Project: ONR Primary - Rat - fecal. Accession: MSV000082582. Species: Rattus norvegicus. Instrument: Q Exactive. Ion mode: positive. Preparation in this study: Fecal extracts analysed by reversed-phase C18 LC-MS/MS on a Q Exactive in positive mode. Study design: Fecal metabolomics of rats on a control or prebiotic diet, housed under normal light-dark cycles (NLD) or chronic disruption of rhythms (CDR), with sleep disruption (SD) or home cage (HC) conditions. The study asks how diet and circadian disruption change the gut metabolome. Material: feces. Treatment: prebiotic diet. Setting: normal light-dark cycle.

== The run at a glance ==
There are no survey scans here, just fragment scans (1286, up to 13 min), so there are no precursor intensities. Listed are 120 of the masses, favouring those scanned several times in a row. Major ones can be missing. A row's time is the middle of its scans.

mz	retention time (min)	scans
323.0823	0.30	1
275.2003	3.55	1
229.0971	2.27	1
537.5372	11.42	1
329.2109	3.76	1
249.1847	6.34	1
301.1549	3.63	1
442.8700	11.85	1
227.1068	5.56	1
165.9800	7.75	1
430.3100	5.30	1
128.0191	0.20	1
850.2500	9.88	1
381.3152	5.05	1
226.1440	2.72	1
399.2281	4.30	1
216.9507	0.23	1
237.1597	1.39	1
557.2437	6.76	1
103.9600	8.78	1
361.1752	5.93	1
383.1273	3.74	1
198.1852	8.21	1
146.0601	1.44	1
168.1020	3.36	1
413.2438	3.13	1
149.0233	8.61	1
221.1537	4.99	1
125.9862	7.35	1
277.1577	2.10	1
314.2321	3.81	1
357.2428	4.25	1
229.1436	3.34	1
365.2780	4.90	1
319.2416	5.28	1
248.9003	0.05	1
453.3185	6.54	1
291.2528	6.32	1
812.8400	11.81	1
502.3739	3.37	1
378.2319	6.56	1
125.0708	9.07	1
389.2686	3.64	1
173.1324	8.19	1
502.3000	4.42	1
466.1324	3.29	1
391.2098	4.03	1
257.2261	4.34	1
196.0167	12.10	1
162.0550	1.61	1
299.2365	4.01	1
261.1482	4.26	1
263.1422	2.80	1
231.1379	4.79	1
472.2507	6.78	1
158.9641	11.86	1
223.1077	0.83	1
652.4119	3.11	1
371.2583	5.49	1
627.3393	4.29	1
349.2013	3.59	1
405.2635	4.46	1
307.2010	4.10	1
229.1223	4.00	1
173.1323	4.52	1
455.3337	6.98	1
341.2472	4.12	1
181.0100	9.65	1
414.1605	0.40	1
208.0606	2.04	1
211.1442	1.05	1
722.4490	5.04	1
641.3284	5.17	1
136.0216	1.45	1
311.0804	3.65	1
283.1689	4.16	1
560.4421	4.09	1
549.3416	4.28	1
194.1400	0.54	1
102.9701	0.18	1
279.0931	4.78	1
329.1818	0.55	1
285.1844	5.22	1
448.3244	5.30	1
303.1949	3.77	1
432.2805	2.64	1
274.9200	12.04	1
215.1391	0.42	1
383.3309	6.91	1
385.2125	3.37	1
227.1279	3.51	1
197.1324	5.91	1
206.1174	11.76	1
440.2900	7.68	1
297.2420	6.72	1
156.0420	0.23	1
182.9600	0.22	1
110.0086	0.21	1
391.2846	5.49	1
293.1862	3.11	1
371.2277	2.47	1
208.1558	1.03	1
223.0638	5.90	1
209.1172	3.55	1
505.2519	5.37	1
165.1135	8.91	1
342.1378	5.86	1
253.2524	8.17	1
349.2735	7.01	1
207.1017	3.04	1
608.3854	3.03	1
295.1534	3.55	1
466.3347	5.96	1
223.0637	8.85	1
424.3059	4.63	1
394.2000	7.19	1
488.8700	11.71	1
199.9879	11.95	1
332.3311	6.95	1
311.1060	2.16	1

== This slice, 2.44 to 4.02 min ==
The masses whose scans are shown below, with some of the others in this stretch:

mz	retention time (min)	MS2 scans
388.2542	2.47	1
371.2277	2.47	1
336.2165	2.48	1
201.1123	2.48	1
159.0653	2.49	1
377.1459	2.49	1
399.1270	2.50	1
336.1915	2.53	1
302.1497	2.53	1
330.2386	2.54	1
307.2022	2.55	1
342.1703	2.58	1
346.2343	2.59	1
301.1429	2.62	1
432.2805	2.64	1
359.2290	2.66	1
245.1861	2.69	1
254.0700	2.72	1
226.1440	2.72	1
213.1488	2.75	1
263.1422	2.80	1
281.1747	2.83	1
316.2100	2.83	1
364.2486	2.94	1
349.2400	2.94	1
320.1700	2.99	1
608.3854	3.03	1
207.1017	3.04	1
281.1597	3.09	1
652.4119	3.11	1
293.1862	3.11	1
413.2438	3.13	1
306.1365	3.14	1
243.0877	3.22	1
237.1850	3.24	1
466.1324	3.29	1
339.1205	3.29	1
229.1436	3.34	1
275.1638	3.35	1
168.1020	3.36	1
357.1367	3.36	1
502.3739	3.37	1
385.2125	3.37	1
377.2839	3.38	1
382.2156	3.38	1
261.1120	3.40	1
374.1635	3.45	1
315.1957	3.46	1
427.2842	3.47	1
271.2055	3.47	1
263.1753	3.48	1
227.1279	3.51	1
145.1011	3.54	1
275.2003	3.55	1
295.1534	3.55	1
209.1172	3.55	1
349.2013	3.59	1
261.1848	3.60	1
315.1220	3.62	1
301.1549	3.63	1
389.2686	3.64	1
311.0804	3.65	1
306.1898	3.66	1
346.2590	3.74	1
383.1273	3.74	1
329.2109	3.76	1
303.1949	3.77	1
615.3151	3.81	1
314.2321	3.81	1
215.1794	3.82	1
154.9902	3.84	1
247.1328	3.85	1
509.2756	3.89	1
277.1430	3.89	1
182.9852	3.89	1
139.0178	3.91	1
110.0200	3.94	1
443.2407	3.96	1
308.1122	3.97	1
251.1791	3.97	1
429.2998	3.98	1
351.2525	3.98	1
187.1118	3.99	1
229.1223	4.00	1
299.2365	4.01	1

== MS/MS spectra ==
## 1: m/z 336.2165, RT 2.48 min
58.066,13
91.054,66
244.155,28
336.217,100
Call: Ion formula probably C19H30NO4+. Estimated probability 0.74.

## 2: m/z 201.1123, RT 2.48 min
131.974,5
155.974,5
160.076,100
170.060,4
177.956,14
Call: Ion formula probably C10H17O4+. Another ion of the same compound would help confirm this. Some main peaks are unassigned, so the spectrum may be mixed.

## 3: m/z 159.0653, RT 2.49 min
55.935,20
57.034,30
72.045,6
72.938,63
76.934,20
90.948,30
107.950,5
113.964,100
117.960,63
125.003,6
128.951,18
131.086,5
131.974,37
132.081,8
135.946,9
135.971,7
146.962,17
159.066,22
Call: Ion formula probably C7H11O4+. A better scan would help confirm this. Some main peaks are unassigned, so the spectrum may be mixed.

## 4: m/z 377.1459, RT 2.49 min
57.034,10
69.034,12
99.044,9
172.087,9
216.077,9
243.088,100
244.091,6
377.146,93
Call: [M+H]+, C17H20N4O6, Cc1cc2nc3c(O)nc(=O)nc-3n(CC(O)C(O)C(O)CO)c2cc1C, Riboflavin [level 2] Stereochemistry is not determined.

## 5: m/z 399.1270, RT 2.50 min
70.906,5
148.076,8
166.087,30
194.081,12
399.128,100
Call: Comes out with scan 4, and together they fit one molecule, C17H20N4O6, as [M+H]+ there and [M+Na]+ here. Tentatively Riboflavin, Cc1cc2nc3c(=O)[nH]c(=O)nc-3n(CC(O)C(O)C(O)CO)c2cc1C (C17H20N4O6, [M+Na]+). Another ion of the same compound would help confirm this. Estimated probability 0.66.

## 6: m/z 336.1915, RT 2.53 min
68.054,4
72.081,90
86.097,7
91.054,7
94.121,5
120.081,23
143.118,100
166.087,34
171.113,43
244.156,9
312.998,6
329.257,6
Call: Tentatively Ala-Val-Phe, CC(N)C(=O)NC(C(=O)NC(Cc1ccccc1)C(=O)O)C(C)C or a related isomer (C17H25N3O4, [M+H]+). Estimated probability 0.53. Likely class: Polypeptides.
Chance of each structure for C17H25N3O4 [M+H]+: Ala-Val-Phe, CC(N)C(=O)NC(C(=O)NC(Cc1ccccc1)C(=O)O)C(C)C: 25% | Val-Ala-Phe, CC(NC(=O)C(N)C(C)C)C(=O)NC(Cc1ccccc1)C(=O)O: 7% | something else: 68%

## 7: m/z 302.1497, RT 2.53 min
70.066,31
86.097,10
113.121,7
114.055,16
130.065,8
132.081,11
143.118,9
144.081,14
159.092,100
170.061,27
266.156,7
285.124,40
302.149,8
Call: Neutral losses: NH3 to 285.124. Likely trp-pro, NC(Cc1c[nH]c2ccccc12)C(=O)N1CCCC1C(=O)O or a close isomer (C16H19N3O3, [M+H]+). Estimated probability 0.80. Likely class: Carboxylic acids and derivatives.

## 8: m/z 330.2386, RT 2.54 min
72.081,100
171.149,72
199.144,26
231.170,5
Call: Ion C16H32N3O4+, likely [M+H]+ of C16H31N3O4; structure open. Estimated probability 0.99.
Chance of each structure for C16H31N3O4 [M+H]+: Val-Val-Leu, CC(C)CC(NC(=O)C(NC(=O)C(N)C(C)C)C(C)C)C(=O)O: 29% | Val-Val-Ile, CCC(C)C(NC(=O)C(NC(=O)C(N)C(C)C)C(C)C)C(=O)O: 18% | something else: 53%

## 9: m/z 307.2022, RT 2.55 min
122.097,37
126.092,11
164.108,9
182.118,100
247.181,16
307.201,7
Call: Neutral losses: C2H4O2 to 247.181. Ion formula probably C17H27N2O3+. Estimated probability 0.51.

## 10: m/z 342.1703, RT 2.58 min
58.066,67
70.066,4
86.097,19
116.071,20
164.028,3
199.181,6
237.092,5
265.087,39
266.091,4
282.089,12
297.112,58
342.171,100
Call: Neutral losses: C2H7N to 297.112. Composition C20H24NO4+; not identified further. Estimated probability 1.00.

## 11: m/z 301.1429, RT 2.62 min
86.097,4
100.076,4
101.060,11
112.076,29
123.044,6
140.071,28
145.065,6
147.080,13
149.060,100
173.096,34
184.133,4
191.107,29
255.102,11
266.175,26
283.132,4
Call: Composition C18H21O4+; not identified further. Estimated probability 0.99.

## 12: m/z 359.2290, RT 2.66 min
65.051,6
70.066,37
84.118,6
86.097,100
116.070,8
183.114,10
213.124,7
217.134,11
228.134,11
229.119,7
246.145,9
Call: Ion C16H31N4O5+, likely [M+H]+ of C16H30N4O5; structure open. Estimated probability 0.93.

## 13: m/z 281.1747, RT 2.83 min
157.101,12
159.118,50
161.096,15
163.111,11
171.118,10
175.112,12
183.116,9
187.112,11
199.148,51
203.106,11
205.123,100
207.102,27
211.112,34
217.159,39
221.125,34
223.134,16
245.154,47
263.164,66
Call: Ion C16H25O4+, likely [M+H]+ of C16H24O4; structure open. Estimated probability 0.71.
Chance of each structure for C16H24O4 [M+H]+: CC1CCCC=CC2CC(O)CC2C(O)C=CC(=O)O1: 11% | CC1CCC2C(C)C(=O)OC34CC23C1CCC(C)(O)O4: 11% | something else: 78%

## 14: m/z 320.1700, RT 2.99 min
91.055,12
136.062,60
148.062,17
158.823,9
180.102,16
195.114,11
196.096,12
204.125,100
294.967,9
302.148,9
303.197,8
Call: Ion C15H22N5O3+, likely [M+H]+ of C15H21N5O3; structure open. Estimated probability 0.95.

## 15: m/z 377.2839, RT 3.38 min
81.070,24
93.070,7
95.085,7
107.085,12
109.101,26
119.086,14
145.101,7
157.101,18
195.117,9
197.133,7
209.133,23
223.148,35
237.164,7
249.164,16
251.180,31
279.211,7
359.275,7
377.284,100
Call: Composition C27H37O+; not identified further. Estimated probability 0.92. Likely class: Steroids and steroid derivatives.

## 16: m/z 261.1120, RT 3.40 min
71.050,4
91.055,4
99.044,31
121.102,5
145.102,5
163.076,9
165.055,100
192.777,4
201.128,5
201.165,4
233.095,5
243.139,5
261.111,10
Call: Composition C15H17O4+; not identified further. Estimated probability 0.99.

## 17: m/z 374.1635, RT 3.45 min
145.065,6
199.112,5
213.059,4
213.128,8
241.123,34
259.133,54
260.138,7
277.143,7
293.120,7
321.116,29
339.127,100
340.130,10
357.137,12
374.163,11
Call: Composition C17H28NO6S+; not identified further. Estimated probability 0.98.

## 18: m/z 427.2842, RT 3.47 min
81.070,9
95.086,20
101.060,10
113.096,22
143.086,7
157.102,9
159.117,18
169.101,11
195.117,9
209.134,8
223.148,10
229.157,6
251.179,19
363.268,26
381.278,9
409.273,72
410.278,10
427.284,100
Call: Composition C27H39O4+; not identified further. Estimated probability 1.00. Likely class: Steroids and steroid derivatives.

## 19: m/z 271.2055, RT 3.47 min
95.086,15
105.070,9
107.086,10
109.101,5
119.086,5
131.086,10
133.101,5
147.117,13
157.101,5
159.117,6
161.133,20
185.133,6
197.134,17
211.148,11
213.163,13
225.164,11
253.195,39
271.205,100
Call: Composition C19H27O+; not identified further. Estimated probability 1.00. Likely class: Steroids and steroid derivatives.

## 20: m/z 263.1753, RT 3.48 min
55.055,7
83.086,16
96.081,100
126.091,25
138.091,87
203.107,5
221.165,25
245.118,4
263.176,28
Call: Ion formula probably C15H23N2O2+. Estimated probability 0.58.

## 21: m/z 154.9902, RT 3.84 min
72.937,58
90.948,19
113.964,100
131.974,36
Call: Reads as inorganic or metal-containing ion. Estimated probability 0.80.

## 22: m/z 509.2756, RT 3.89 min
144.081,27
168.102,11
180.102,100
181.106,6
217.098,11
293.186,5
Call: Fragments with one fitting formula: 144.081 C10H10N+. Tentative formulas, best first: C28H37N4O5+, score 0.26. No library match.

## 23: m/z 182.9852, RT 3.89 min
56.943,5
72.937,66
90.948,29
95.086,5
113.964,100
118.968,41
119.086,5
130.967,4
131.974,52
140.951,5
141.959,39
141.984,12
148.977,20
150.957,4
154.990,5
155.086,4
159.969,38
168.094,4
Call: Reads as inorganic or metal-containing ion. Estimated probability 0.80.

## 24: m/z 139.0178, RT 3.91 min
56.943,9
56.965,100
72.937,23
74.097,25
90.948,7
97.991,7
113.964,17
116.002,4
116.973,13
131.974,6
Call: Reads as inorganic or metal-containing ion. Estimated probability 0.80.

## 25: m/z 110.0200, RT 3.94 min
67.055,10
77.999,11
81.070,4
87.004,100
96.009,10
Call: Reads as inorganic or metal-containing ion. A better scan would help confirm this. Estimated probability 0.90.

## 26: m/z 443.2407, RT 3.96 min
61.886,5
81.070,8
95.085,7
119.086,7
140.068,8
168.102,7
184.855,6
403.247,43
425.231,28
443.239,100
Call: Neutral losses: H2O to 425.231. Ion C24H36NaO6+, likely [M+Na]+ of C24H36O6; structure open. Estimated probability 0.79.

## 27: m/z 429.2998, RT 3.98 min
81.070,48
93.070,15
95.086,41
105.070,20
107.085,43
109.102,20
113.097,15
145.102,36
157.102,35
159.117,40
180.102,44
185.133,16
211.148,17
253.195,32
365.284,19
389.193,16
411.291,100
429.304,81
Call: Neutral losses: CH2O2 + H2O to 365.284. Fragments with one fitting formula: 159.117 C12H15+, 145.102 C11H13+, 107.085 C8H11+, 95.086 C7H11+, 81.070 C6H9+. No confident formula. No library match.

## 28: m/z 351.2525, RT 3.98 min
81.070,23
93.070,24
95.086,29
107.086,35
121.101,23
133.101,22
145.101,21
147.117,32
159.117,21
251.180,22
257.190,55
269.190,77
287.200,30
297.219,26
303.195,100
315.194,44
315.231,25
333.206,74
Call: Neutral losses: 2 H2O to 315.231. Ion formula probably C21H35O4+. Estimated probability 0.57.
Chance of each structure for C21H34O4 [M+H]+: 3alpha,20alpha,21-Trihydroxy-5beta-pregnane-11-one, CC12CC(=O)C3C(CCC4CC(O)CCC43C)C1CCC2C(O)CO: 13% | Pregnanetriolone, CC(O)C1(O)CCC2C3CCC4CC(O)CCC4(C)C3C(=O)CC21C: 6% | something else: 81%

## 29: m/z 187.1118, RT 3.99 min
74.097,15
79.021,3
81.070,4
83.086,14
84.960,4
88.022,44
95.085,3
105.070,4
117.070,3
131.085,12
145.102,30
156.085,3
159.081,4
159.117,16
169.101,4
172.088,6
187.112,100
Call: Neutral losses: CO to 159.117, C2H2O to 145.102. Ion formula probably C13H15O+. Estimated probability 0.78.

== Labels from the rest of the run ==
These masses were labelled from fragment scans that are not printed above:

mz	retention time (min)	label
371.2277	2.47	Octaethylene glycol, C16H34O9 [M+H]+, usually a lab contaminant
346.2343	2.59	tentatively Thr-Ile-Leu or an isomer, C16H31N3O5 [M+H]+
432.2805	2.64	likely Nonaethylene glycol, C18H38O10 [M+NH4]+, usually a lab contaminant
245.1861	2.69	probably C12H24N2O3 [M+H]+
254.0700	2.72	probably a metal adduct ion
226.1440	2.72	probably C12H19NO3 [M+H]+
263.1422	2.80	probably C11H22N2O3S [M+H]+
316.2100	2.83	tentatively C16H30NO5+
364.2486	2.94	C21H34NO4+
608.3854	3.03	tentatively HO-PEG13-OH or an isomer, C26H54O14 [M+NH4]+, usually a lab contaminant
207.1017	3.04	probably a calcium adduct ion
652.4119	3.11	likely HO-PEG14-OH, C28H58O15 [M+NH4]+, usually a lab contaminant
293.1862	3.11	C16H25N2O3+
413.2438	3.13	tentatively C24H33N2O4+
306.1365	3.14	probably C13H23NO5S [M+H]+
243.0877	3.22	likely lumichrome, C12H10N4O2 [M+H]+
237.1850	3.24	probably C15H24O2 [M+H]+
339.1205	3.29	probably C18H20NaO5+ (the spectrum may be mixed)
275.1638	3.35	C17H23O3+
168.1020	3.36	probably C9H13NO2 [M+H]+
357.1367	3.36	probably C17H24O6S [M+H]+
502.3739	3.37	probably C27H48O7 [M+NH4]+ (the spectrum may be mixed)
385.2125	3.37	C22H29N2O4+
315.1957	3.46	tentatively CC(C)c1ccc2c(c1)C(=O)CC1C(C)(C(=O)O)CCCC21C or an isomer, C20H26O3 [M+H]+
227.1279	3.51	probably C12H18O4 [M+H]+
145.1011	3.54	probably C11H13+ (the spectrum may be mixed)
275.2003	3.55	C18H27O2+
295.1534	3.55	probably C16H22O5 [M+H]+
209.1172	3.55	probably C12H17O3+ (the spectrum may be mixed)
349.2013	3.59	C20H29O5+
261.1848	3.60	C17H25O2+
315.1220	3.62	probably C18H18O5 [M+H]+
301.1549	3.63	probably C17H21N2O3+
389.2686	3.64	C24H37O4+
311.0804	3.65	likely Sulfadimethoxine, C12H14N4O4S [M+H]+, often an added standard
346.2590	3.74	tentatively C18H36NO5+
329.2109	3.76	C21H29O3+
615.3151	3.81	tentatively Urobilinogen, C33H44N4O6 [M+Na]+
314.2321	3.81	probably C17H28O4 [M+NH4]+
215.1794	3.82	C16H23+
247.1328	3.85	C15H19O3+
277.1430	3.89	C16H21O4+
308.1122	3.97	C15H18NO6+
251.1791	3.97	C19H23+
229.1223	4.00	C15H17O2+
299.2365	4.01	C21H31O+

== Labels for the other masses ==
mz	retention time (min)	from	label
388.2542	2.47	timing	probably [M+NH4]+ of the molecule that gives 371.2277 (Octaethylene glycol), usually a lab contaminant
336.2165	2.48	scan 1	tentatively C19H30NO4+
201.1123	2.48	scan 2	tentatively C10H17O4+ (the spectrum may be mixed)
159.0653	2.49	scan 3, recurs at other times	tentatively C7H11O4+ (the spectrum may be mixed) (perhaps background, or a peak's tail)
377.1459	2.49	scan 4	putatively Riboflavin, C17H20N4O6 [M+H]+
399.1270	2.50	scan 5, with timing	probably [M+Na]+ of the molecule that gives 377.1459 (putatively Riboflavin)
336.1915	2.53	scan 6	tentatively Ala-Val-Phe or an isomer, C17H25N3O4 [M+H]+
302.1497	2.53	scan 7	likely trp-pro or an isomer, C16H19N3O3 [M+H]+
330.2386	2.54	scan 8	probably C16H31N3O4 [M+H]+
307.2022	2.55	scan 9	tentatively C17H27N2O3+
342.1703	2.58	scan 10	C20H24NO4+
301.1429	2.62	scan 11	C18H21O4+
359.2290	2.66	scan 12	probably C16H30N4O5 [M+H]+
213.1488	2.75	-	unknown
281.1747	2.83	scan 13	probably C16H24O4 [M+H]+
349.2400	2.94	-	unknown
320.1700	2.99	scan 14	probably C15H21N5O3 [M+H]+
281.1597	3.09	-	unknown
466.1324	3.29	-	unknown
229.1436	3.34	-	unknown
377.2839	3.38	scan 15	C27H37O+
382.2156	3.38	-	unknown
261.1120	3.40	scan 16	C15H17O4+
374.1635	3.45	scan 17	C17H28NO6S+
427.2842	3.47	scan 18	C27H39O4+
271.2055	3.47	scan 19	C19H27O+
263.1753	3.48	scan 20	tentatively C15H23N2O2+
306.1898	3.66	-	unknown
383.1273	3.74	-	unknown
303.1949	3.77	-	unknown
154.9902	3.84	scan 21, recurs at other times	probably an inorganic or metal-containing ion (perhaps background, or a peak's tail)
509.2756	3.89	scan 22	unknown
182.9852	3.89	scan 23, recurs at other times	probably an inorganic or metal-containing ion (perhaps background, or a peak's tail)
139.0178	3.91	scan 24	probably an inorganic or metal-containing ion
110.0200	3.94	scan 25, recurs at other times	probably an inorganic or metal-containing ion (perhaps background, or a peak's tail)
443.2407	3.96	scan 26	probably C24H36O6 [M+Na]+
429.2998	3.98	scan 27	unknown
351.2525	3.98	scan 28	tentatively C21H35O4+
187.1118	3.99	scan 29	tentatively C13H15O+

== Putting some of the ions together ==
- At 2.47 min, 2 masses probably come from one molecule, Octaethylene glycol (C16H34O9), usually a lab contaminant: 371.2277 [M+H]+ and 388.2542 [M+NH4]+.
- At 2.49 min, 2 masses probably come from one molecule, putatively Riboflavin (C17H20N4O6): 377.1459 [M+H]+ and 399.1270 [M+Na]+.